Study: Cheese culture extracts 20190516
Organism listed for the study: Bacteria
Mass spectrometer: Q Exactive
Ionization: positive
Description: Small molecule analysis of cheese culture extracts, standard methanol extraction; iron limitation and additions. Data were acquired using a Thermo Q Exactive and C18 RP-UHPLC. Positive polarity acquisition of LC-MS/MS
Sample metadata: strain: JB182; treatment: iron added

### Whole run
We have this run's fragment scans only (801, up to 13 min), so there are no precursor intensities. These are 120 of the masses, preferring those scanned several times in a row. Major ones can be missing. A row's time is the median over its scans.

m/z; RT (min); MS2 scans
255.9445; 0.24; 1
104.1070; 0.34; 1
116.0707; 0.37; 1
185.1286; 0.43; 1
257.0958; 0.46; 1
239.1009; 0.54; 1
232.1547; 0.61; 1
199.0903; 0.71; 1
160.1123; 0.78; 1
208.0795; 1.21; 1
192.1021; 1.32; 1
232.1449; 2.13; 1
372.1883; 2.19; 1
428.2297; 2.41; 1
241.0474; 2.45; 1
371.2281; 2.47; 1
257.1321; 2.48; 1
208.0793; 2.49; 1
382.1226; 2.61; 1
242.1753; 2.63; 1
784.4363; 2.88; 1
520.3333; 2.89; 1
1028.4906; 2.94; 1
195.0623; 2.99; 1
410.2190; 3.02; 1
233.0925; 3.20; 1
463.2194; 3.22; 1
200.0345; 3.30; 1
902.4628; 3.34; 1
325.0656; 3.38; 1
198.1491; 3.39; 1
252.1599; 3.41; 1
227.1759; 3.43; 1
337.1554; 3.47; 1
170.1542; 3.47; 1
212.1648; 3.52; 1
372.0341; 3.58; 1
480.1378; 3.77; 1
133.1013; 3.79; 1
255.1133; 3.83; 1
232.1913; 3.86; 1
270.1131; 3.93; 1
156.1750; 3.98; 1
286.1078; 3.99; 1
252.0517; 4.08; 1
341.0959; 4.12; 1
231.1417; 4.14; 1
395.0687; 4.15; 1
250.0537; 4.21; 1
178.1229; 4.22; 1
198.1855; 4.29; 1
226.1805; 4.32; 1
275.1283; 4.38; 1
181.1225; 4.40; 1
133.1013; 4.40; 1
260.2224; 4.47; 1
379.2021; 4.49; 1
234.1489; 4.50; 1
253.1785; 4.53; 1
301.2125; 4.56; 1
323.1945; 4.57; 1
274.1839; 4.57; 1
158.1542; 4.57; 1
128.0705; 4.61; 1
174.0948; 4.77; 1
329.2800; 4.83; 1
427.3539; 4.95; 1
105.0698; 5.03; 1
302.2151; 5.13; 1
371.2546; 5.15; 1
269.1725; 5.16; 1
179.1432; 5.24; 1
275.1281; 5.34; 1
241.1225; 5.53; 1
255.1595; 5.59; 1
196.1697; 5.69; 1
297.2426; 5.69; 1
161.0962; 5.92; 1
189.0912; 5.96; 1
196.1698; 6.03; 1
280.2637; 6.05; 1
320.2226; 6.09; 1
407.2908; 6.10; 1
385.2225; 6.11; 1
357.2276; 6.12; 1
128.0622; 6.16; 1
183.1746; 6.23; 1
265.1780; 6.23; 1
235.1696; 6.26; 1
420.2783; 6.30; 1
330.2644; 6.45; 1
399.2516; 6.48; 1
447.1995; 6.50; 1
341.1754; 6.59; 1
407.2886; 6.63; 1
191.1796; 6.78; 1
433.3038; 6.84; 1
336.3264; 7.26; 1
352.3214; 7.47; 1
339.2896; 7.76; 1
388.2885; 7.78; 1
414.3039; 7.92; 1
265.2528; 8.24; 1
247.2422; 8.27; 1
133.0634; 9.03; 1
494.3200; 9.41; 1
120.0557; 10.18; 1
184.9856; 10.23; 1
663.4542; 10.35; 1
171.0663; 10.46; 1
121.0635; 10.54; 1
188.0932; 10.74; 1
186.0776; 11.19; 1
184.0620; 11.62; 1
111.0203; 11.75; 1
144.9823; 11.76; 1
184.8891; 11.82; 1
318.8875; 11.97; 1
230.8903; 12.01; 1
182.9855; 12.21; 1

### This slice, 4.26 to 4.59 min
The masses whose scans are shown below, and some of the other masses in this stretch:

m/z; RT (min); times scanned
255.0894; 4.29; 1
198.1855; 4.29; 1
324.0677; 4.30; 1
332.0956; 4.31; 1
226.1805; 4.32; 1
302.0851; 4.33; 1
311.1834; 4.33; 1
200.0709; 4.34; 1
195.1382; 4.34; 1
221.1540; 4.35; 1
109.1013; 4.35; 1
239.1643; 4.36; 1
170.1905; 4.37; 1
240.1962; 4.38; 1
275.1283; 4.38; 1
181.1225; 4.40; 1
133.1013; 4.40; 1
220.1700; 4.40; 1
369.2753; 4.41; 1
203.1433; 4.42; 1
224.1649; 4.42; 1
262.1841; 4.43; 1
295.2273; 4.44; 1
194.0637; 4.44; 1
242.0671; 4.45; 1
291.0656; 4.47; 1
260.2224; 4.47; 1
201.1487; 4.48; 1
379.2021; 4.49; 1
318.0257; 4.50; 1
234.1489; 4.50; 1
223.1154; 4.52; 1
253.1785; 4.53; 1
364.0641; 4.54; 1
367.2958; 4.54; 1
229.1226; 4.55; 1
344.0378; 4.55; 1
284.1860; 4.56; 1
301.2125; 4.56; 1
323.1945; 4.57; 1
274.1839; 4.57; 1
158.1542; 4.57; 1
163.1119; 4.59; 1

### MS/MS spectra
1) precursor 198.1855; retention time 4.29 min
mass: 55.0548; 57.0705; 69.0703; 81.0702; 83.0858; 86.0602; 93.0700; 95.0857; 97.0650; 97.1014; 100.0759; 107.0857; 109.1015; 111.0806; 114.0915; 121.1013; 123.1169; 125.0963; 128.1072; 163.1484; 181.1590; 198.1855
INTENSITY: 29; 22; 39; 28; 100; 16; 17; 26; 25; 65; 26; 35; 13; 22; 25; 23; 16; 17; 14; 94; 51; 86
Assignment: Composition C12H24NO+; not identified further.
Peak assignments:
- 198.1855 precursor
- 181.1590 C12H21O+
- 163.1484 C12H19+
- 128.1072 C7H14NO+
- 125.0963 C8H13O+
- 123.1169 C9H15+
- 121.1013 C9H13+
- 114.0915 C6H12NO+
- 111.0806 C7H11O+
- 109.1015 C8H13+
- 107.0857 C8H11+
- 100.0759 C5H10NO+
- 97.1014 C7H13+
- 97.0650 C6H9O+
- 95.0857 C7H11+
- 93.0700 C7H9+
- 86.0602 C4H8NO+
- 83.0858 C6H11+
- 81.0702 C6H9+
- 69.0703 C5H9+
- 57.0705 C4H9+
- 55.0548 C4H7+

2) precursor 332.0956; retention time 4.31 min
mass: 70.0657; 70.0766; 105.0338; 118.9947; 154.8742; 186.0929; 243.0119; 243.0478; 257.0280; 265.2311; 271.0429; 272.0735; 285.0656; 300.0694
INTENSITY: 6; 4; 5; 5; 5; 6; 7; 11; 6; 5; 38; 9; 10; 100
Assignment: Tentative formulas, best first: C11H19NNaO9+, score 0.79. The first would be C11H19NO9 as [M+Na]+. Assuming C11H19NNaO9+: peaks explained: 300.0694 C10H15NNaO8+, 272.0735 C9H15NNaO7+, 271.0429 C9H12NaO8+, 257.0280 C8H10NaO8+, 243.0478 C8H12NaO7+, 243.0119 C7H8NaO8+, 105.0338 C7H5O+, 70.0657 C4H8N+. Mass differences fit CH4O to 300.0694.

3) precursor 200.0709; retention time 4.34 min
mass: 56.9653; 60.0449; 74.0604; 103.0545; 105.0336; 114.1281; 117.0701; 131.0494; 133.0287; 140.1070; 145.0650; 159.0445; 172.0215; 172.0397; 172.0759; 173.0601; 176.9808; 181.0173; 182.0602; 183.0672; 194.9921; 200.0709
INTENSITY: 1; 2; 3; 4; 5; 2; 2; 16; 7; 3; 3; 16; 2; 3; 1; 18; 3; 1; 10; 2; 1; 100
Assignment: Composition C12H10NO2+; not identified further.
Peak assignments:
- 200.0709 precursor
- 182.0602 C12H8NO+
- 173.0601 C11H9O2+
- 172.0759 C11H10NO+
- 172.0397 C10H6NO2+
- 159.0445 C10H7O2+
- 145.0650 C10H9O+
- 133.0287 C8H5O2+
- 131.0494 C9H7O+
- 117.0701 C9H9+
- 105.0336 C7H5O+
- 103.0545 C8H7+

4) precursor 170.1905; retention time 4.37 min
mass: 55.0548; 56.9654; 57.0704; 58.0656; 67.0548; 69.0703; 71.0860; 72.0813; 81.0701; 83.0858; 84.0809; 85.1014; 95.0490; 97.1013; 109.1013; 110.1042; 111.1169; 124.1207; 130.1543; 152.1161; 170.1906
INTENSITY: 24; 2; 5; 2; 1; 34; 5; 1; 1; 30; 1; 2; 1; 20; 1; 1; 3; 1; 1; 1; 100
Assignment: Composition C11H24N+; not identified further. Likely class: Organonitrogen compounds.
Peak assignments:
- 170.1906 precursor
- 111.1169 C8H15+
- 97.1013 C7H13+
- 85.1014 C6H13+
- 83.0858 C6H11+
- 71.0860 C5H11+
- 69.0703 C5H9+
- 58.0656 C3H8N+
- 57.0704 C4H9+
- 55.0548 C4H7+

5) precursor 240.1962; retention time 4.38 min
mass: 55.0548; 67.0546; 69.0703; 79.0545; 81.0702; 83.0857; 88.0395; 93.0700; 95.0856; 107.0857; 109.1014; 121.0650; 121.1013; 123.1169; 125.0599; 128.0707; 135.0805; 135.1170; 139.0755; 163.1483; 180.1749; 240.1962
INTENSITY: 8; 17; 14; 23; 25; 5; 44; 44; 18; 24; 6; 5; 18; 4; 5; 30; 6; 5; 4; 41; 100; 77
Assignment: Composition C14H26NO2+; not identified further.
Peak assignments:
- 240.1962 precursor
- 180.1749 C12H22N+
- 163.1483 C12H19+
- 139.0755 C8H11O2+
- 135.1170 C10H15+
- 128.0707 C6H10NO2+
- 125.0599 C7H9O2+
- 123.1169 C9H15+
- 121.1013 C9H13+
- 121.0650 C8H9O+
- 109.1014 C8H13+
- 107.0857 C8H11+
- 95.0856 C7H11+
- 93.0700 C7H9+
- 88.0395 C3H6NO2+
- 83.0857 C6H11+
- 81.0702 C6H9+
- 79.0545 C6H7+
- 69.0703 C5H9+
- 67.0546 C5H7+
- 55.0548 C4H7+

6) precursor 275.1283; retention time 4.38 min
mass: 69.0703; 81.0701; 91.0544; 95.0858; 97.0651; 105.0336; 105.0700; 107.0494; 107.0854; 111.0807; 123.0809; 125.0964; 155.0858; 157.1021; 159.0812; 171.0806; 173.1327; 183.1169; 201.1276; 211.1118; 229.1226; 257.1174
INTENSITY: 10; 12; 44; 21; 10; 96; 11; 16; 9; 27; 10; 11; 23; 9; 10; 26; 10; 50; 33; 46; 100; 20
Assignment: Composition C16H19O4+; not identified further.
Peak assignments:
- 257.1174 C16H17O3+
- 229.1226 C15H17O2+
- 211.1118 C15H15O+
- 201.1276 C14H17O+
- 183.1169 C14H15+
- 173.1327 C13H17+
- 171.0806 C12H11O+
- 159.0812 C11H11O+
- 157.1021 C12H13+
- 155.0858 C12H11+
- 125.0964 C8H13O+
- 123.0809 C8H11O+
- 111.0807 C7H11O+
- 107.0854 C8H11+
- 107.0494 C7H7O+
- 105.0700 C8H9+
- 105.0336 C7H5O+
- 97.0651 C6H9O+
- 95.0858 C7H11+
- 91.0544 C7H7+
- 81.0701 C6H9+
- 69.0703 C5H9+

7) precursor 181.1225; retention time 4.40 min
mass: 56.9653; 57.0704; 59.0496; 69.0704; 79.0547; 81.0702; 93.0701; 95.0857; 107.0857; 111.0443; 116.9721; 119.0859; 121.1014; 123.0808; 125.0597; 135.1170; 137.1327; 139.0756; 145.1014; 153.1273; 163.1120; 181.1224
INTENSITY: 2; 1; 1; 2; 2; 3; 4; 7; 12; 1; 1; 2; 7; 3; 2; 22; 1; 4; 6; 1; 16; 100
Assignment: Dihydroactinidiolide, C11H16O2, [M+H]+, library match (level 2). SMILES CC1(C)CCCC2(C)OC(=O)C=C12. (Organoheterocyclic compounds > Benzofurans).
Peak assignments:
- 181.1224 precursor
- 163.1120 C11H15O+
- 153.1273 C10H17O+
- 145.1014 C11H13+
- 139.0756 C8H11O2+
- 137.1327 C10H17+
- 135.1170 C10H15+
- 125.0597 C7H9O2+
- 123.0808 C8H11O+
- 121.1014 C9H13+
- 119.0859 C9H11+
- 111.0443 C6H7O2+
- 107.0857 C8H11+
- 95.0857 C7H11+
- 93.0701 C7H9+
- 81.0702 C6H9+
- 79.0547 C6H7+
- 69.0704 C5H9+
- 59.0496 C3H7O+
- 57.0704 C4H9+

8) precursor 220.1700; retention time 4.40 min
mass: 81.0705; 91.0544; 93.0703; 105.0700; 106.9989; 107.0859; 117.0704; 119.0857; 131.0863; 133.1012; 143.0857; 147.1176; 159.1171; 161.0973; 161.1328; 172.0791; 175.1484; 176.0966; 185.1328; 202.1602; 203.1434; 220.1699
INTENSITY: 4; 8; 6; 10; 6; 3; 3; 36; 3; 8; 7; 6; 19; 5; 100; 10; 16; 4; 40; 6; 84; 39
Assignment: Composition C14H22NO+; not identified further.
Peak assignments:
- 220.1699 precursor
- 203.1434 C14H19O+
- 202.1602 C14H20N+
- 185.1328 C14H17+
- 175.1484 C13H19+
- 161.1328 C12H17+
- 161.0973 C11H13O+
- 159.1171 C12H15+
- 147.1176 C11H15+
- 143.0857 C11H11+
- 133.1012 C10H13+
- 119.0857 C9H11+
- 105.0700 C8H9+
- 93.0703 C7H9+
- 91.0544 C7H7+
- 81.0705 C6H9+

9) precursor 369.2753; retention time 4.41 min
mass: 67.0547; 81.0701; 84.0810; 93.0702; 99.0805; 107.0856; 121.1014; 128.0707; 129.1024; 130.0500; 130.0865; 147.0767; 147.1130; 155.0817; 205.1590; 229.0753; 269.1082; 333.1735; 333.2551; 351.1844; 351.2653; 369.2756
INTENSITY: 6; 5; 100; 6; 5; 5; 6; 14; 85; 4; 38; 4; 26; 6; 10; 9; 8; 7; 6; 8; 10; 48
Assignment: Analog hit: FA 12:2 amide of lysine | [M+H]+ | delta +44.0262 | +C2H4O. So [M+H]+ of C20H36N2O4. The link is tentative.
Peak assignments:
- 369.2756 precursor
- 351.2653 C20H35N2O3+
- 333.2551 C20H33N2O2+
- 205.1590 C14H21O+
- 155.0817 C7H11N2O2+
- 147.1130 C6H15N2O2+
- 130.0865 C6H12NO2+
- 129.1024 C6H13N2O+
- 128.0707 C6H10NO2+
- 121.1014 C9H13+
- 107.0856 C8H11+
- 99.0805 C6H11O+
- 93.0702 C7H9+
- 84.0810 C5H10N+
- 81.0701 C6H9+
- 67.0547 C5H7+

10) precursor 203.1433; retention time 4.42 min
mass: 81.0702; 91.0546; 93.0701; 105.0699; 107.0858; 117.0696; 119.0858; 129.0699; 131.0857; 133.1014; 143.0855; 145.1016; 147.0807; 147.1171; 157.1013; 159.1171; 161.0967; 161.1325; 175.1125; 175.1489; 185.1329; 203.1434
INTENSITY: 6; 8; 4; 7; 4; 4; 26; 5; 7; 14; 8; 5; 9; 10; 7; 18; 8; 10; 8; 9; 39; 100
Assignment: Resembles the [M+H-2H2O]+ spectrum of Dihydrojasmonic Acid (CCCCCC1C(=O)CCC1CC(=O)O, m/z 177.1274); the precursor differs by +C2H2. That gives C14H19O+. Reads as C2H2 more (two carbons and a double bond). The scaffold is a hypothesis.
Peak assignments:
- 203.1434 precursor
- 185.1329 C14H17+
- 175.1489 C13H19+
- 175.1125 C12H15O+
- 161.1325 C12H17+
- 161.0967 C11H13O+
- 159.1171 C12H15+
- 157.1013 C12H13+
- 147.1171 C11H15+
- 147.0807 C10H11O+
- 145.1016 C11H13+
- 143.0855 C11H11+
- 133.1014 C10H13+
- 131.0857 C10H11+
- 119.0858 C9H11+
- 117.0696 C9H9+
- 107.0858 C8H11+
- 105.0699 C8H9+
- 93.0701 C7H9+
- 91.0546 C7H7+
- 81.0702 C6H9+

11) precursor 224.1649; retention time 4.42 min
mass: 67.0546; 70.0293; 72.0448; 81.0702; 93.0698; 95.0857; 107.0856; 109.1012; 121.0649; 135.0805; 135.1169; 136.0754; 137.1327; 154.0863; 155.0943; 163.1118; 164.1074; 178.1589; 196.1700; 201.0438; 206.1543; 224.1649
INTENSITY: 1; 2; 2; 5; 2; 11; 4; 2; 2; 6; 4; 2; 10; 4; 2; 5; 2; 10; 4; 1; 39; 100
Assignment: Ion C13H22NO2+, likely [M+H]+ of C13H21NO2; structure open.
Peak assignments:
- 224.1649 precursor
- 206.1543 C13H20NO+
- 196.1700 C12H22NO+
- 178.1589 C12H20N+
- 164.1074 C10H14NO+
- 163.1118 C11H15O+
- 154.0863 C8H12NO2+
- 137.1327 C10H17+
- 135.1169 C10H15+
- 135.0805 C9H11O+
- 121.0649 C8H9O+
- 109.1012 C8H13+
- 107.0856 C8H11+
- 95.0857 C7H11+
- 93.0698 C7H9+
- 81.0702 C6H9+
- 72.0448 C3H6NO+
- 70.0293 C3H4NO+

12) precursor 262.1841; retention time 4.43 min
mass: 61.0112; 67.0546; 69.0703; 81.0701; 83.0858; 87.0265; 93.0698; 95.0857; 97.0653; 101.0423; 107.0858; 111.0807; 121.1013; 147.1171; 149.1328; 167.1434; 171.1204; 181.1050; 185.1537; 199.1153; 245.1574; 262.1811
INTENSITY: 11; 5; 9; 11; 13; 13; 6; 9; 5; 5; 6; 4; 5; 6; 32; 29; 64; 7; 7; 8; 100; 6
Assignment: Ion formula probably C13H28NO2S+. This ion alone may not settle the call.
Peak assignments:
- 262.1811 precursor
- 245.1574 C13H25O2S+
- 199.1153 C11H19OS+
- 185.1537 C11H21O2+
- 181.1050 C11H17S+
- 171.1204 C10H19S+
- 167.1434 C11H19O+
- 149.1328 C11H17+
- 147.1171 C11H15+
- 121.1013 C9H13+
- 111.0807 C7H11O+
- 107.0858 C8H11+
- 101.0423 C5H9S+
- 97.0653 C6H9O+
- 95.0857 C7H11+
- 93.0698 C7H9+
- 87.0265 C4H7S+
- 83.0858 C6H11+
- 81.0701 C6H9+
- 69.0703 C5H9+
- 67.0546 C5H7+
- 61.0112 C2H5S+

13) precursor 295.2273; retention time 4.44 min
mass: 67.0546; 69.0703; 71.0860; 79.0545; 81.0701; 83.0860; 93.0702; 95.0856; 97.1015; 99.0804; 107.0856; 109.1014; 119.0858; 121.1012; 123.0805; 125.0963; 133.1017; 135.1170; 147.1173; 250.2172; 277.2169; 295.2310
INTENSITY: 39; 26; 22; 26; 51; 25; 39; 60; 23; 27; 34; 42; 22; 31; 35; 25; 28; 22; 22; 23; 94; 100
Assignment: C18H30O3, [M+H]+: FA 18:3;O or an isomer (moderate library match).
Peak assignments:
- 277.2169 C18H29O2+
- 147.1173 C11H15+
- 135.1170 C10H15+
- 133.1017 C10H13+
- 125.0963 C8H13O+
- 123.0805 C8H11O+
- 121.1012 C9H13+
- 119.0858 C9H11+
- 109.1014 C8H13+
- 107.0856 C8H11+
- 99.0804 C6H11O+
- 97.1015 C7H13+
- 95.0856 C7H11+
- 93.0702 C7H9+
- 83.0860 C6H11+
- 81.0701 C6H9+
- 79.0545 C6H7+
- 71.0860 C5H11+
- 69.0703 C5H9+
- 67.0546 C5H7+

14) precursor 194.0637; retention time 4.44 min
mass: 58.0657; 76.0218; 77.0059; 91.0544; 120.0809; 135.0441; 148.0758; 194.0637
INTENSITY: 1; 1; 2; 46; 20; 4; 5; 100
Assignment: Composition C10H12NOS+; not identified further.
Peak assignments:
- 194.0637 precursor
- 148.0758 C9H10NO+
- 120.0809 C8H10N+
- 91.0544 C7H7+

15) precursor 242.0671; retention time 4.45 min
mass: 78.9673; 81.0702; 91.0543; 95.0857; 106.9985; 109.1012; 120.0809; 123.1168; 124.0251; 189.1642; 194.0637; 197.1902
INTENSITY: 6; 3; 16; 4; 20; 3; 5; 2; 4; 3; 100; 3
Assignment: Ion C11H16NOS2+, likely [M+H]+ of C11H15NOS2; structure open. Likely class: Benzene and substituted derivatives.
Possible structures for C11H15NOS2 [M+H]+ (probability):
- CSSCCNC(=O)Cc1ccccc1 (in silico): 0.21
- something else: 0.79
Peak assignments:
- 194.0637 C10H12NOS+
- 120.0809 C8H10N+
- 106.9985 C3H7S2+
- 95.0857 C7H11+
- 91.0543 C7H7+
- 78.9673 CH3S2+

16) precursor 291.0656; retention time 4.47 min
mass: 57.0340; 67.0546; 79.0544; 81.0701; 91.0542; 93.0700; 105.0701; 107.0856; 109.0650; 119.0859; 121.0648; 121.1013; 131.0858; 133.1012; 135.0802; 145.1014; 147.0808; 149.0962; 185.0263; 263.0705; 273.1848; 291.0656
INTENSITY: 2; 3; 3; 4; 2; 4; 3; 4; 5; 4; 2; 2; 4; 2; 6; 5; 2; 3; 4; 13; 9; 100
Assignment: Mass differences fit CO to 263.0705. Small ions: 135.0802 C9H11O+, 121.0648 C8H9O+, 109.0650 C7H9O+, 107.0856 C8H11+, 105.0701 C8H9+, 93.0700 C7H9+, 91.0542 C7H7+, 81.0701 C6H9+, 79.0544 C6H7+, 67.0546 C5H7+, 57.0340 C3H5O+. Often a marker: 91.0542 (benzyl or tropylium); isomers are possible.

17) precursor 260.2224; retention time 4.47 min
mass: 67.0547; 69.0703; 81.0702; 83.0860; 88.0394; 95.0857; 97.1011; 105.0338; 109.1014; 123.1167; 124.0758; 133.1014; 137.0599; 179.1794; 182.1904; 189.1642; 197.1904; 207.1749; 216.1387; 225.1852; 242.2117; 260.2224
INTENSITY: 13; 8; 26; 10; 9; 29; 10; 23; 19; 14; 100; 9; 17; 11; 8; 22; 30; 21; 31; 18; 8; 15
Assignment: Composition C14H30NO3+; not identified further.
Peak assignments:
- 260.2224 precursor
- 242.2117 C14H28NO2+
- 225.1852 C14H25O2+
- 207.1749 C14H23O+
- 197.1904 C13H25O+
- 189.1642 C14H21+
- 182.1904 C12H24N+
- 179.1794 C13H23+
- 133.1014 C10H13+
- 124.0758 C7H10NO+
- 123.1167 C9H15+
- 109.1014 C8H13+
- 97.1011 C7H13+
- 95.0857 C7H11+
- 88.0394 C3H6NO2+
- 83.0860 C6H11+
- 81.0702 C6H9+
- 69.0703 C5H9+
- 67.0547 C5H7+

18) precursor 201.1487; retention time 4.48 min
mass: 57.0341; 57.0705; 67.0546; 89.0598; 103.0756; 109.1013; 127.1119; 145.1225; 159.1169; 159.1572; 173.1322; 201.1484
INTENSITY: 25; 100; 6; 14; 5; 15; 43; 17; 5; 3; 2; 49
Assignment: Composition C11H21O3+; not identified further.
Peak assignments:
- 201.1484 precursor
- 145.1225 C8H17O2+
- 127.1119 C8H15O+
- 109.1013 C8H13+
- 103.0756 C5H11O2+
- 67.0546 C5H7+
- 57.0705 C4H9+
- 57.0341 C3H5O+

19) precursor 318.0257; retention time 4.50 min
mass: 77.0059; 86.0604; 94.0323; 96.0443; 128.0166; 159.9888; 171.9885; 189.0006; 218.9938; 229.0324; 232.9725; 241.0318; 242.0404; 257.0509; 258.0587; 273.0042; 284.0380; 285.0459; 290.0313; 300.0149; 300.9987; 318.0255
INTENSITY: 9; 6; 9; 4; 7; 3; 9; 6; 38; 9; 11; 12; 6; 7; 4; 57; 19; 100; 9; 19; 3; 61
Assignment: Ion formula probably C15H12NO3S2+.
Peak assignments:
- 318.0255 precursor
- 300.0149 C15H10NO2S2+
- 290.0313 C14H12NO2S2+
- 285.0459 C15H11NO3S+•
- 284.0380 C15H10NO3S+
- 273.0042 C14H9O2S2+
- 258.0587 C14H12NO2S+
- 241.0318 C14H9O2S+
- 229.0324 C13H9O2S+
- 218.9938 C11H7OS2+
- 171.9885 C6H6NOS2+
- 128.0166 C5H6NOS+
- 96.0443 C5H6NO+
- 77.0059 C2H5OS+

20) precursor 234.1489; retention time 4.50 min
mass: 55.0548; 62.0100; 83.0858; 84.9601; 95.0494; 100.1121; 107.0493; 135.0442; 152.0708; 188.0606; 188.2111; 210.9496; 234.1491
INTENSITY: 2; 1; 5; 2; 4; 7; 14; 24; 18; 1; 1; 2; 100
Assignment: Composition C14H20NO2+; not identified further.
Peak assignments:
- 234.1491 precursor
- 152.0708 C8H10NO2+
- 135.0442 C8H7O2+
- 107.0493 C7H7O+
- 100.1121 C6H14N+
- 95.0494 C6H7O+
- 83.0858 C6H11+
- 55.0548 C4H7+

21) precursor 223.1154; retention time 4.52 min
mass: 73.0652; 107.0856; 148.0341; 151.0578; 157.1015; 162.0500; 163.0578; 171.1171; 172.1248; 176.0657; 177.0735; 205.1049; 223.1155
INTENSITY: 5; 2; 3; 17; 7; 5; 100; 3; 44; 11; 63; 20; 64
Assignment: Composition C13H19OS+; not identified further. Likely class: Thiophenols.
Peak assignments:
- 223.1155 precursor
- 205.1049 C13H17S+
- 177.0735 C11H13S+
- 176.0657 C11H12S+•
- 172.1248 C13H16+•
- 163.0578 C10H11S+
- 157.1015 C12H13+
- 151.0578 C9H11S+
- 73.0652 C4H9O+

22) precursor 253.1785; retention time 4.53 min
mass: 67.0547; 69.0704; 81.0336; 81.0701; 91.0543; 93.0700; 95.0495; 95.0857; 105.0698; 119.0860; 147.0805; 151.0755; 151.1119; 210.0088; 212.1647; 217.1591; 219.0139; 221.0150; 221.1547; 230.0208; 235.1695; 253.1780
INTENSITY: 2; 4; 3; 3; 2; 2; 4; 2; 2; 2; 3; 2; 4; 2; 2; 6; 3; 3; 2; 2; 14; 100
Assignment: Small ions: 151.1119 C10H15O+, 119.0860 C9H11+, 105.0698 C8H9+, 95.0857 C7H11+, 95.0495 C6H7O+, 93.0700 C7H9+, 91.0543 C7H7+, 81.0701 C6H9+, 81.0336 C5H5O+, 69.0704 C5H9+, 67.0547 C5H7+.

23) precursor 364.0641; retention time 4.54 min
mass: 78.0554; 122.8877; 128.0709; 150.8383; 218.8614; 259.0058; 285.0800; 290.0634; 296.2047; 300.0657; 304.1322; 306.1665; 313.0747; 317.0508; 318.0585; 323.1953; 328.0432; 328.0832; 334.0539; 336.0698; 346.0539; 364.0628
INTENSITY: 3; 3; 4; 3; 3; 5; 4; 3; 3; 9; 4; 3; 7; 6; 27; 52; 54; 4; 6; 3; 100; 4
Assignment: Ion formula probably C20H14NO4S+.
Peak assignments:
- 364.0628 precursor
- 346.0539 C20H12NO3S+
- 334.0539 C19H12NO3S+
- 318.0585 C19H12NO2S+
- 300.0657 C19H10NO3+
- 259.0058 C13H7O4S+

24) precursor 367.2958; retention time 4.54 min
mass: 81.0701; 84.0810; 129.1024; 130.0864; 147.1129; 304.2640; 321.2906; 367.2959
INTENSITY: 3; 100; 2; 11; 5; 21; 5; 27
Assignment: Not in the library, but it fragments like FA 14:1 amide of lysine offset by +12.0000 = +C. Likely C21H38N2O3, observed as [M+H]+. The link is tentative.
Peak assignments:
- 367.2959 precursor
- 147.1129 C6H15N2O2+
- 130.0864 C6H12NO2+
- 129.1024 C6H13N2O+
- 84.0810 C5H10N+
- 81.0701 C6H9+

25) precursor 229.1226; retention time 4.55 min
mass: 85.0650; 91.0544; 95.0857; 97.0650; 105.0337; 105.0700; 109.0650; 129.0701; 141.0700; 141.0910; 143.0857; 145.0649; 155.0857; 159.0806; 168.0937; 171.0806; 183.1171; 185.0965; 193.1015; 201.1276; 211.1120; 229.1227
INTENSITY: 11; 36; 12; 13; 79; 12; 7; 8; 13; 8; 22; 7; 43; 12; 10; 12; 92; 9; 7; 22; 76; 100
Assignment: Composition C15H17O2+; not identified further.
Peak assignments:
- 229.1227 precursor
- 211.1120 C15H15O+
- 201.1276 C14H17O+
- 193.1015 C15H13+
- 185.0965 C13H13O+
- 183.1171 C14H15+
- 171.0806 C12H11O+
- 168.0937 C13H12+•
- 159.0806 C11H11O+
- 155.0857 C12H11+
- 145.0649 C10H9O+
- 143.0857 C11H11+
- 141.0910 C8H13O2+
- 141.0700 C11H9+
- 129.0701 C10H9+
- 109.0650 C7H9O+
- 105.0700 C8H9+
- 105.0337 C7H5O+
- 97.0650 C6H9O+
- 95.0857 C7H11+
- 91.0544 C7H7+
- 85.0650 C5H9O+

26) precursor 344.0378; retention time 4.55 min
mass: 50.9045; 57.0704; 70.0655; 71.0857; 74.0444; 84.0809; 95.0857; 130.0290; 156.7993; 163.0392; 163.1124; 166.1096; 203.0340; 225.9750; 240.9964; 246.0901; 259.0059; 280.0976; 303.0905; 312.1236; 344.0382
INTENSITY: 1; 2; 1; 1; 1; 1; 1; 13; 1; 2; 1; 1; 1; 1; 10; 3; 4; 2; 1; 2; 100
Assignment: Small ions: 95.0857 C7H11+, 84.0809 C5H10N+, 71.0857 C5H11+, 70.0655 C4H8N+, 57.0704 C4H9+.

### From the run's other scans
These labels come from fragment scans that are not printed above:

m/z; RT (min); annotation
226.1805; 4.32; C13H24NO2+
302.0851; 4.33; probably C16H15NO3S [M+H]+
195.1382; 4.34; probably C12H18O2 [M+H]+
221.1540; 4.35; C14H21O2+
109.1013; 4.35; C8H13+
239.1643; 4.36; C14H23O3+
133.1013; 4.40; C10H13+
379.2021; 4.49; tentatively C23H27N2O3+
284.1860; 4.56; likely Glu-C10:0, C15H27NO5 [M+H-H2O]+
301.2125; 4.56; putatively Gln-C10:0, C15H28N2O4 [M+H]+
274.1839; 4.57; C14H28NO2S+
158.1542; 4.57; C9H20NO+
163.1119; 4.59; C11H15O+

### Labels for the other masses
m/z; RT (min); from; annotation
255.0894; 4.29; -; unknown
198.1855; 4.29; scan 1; C12H24NO+
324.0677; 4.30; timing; probably [M+Na]+ of the molecule that gives 302.0851 (C16H15NO3S)
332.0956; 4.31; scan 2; unknown
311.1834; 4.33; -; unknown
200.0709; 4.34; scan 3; C12H10NO2+
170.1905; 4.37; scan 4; C11H24N+
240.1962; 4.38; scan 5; C14H26NO2+
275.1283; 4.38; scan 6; C16H19O4+
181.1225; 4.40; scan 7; putatively Dihydroactinidiolide, C11H16O2 [M+H]+
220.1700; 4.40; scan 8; C14H22NO+
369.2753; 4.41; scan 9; probably C20H36N2O4 [M+H]+
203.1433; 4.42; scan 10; C14H19O+
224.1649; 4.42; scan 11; probably C13H21NO2 [M+H]+
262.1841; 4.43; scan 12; tentatively C13H28NO2S+
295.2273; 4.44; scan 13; tentatively FA 18:3;O or an isomer, C18H30O3 [M+H]+
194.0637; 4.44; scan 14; C10H12NOS+
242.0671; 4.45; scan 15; probably C11H15NOS2 [M+H]+
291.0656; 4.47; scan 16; unknown
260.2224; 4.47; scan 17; C14H30NO3+
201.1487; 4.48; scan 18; C11H21O3+
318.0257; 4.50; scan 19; tentatively C15H12NO3S2+
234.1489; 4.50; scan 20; C14H20NO2+
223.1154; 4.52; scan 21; C13H19OS+
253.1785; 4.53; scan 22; unknown
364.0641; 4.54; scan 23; tentatively C20H14NO4S+
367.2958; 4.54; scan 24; probably C21H38N2O3 [M+H]+
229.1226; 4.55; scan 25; C15H17O2+
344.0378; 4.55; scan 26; unknown
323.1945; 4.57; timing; probably [M+Na]+ of the molecule that gives 301.2125 (putatively Gln-C10:0)

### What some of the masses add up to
- At 4.33 min, 2 masses probably come from one molecule, C16H15NO3S: 302.0851 [M+H]+ and 324.0677 [M+Na]+.
- At 4.56 min, 2 masses probably come from one molecule, putatively Gln-C10:0 (C15H28N2O4): 301.2125 [M+H]+ and 323.1945 [M+Na]+.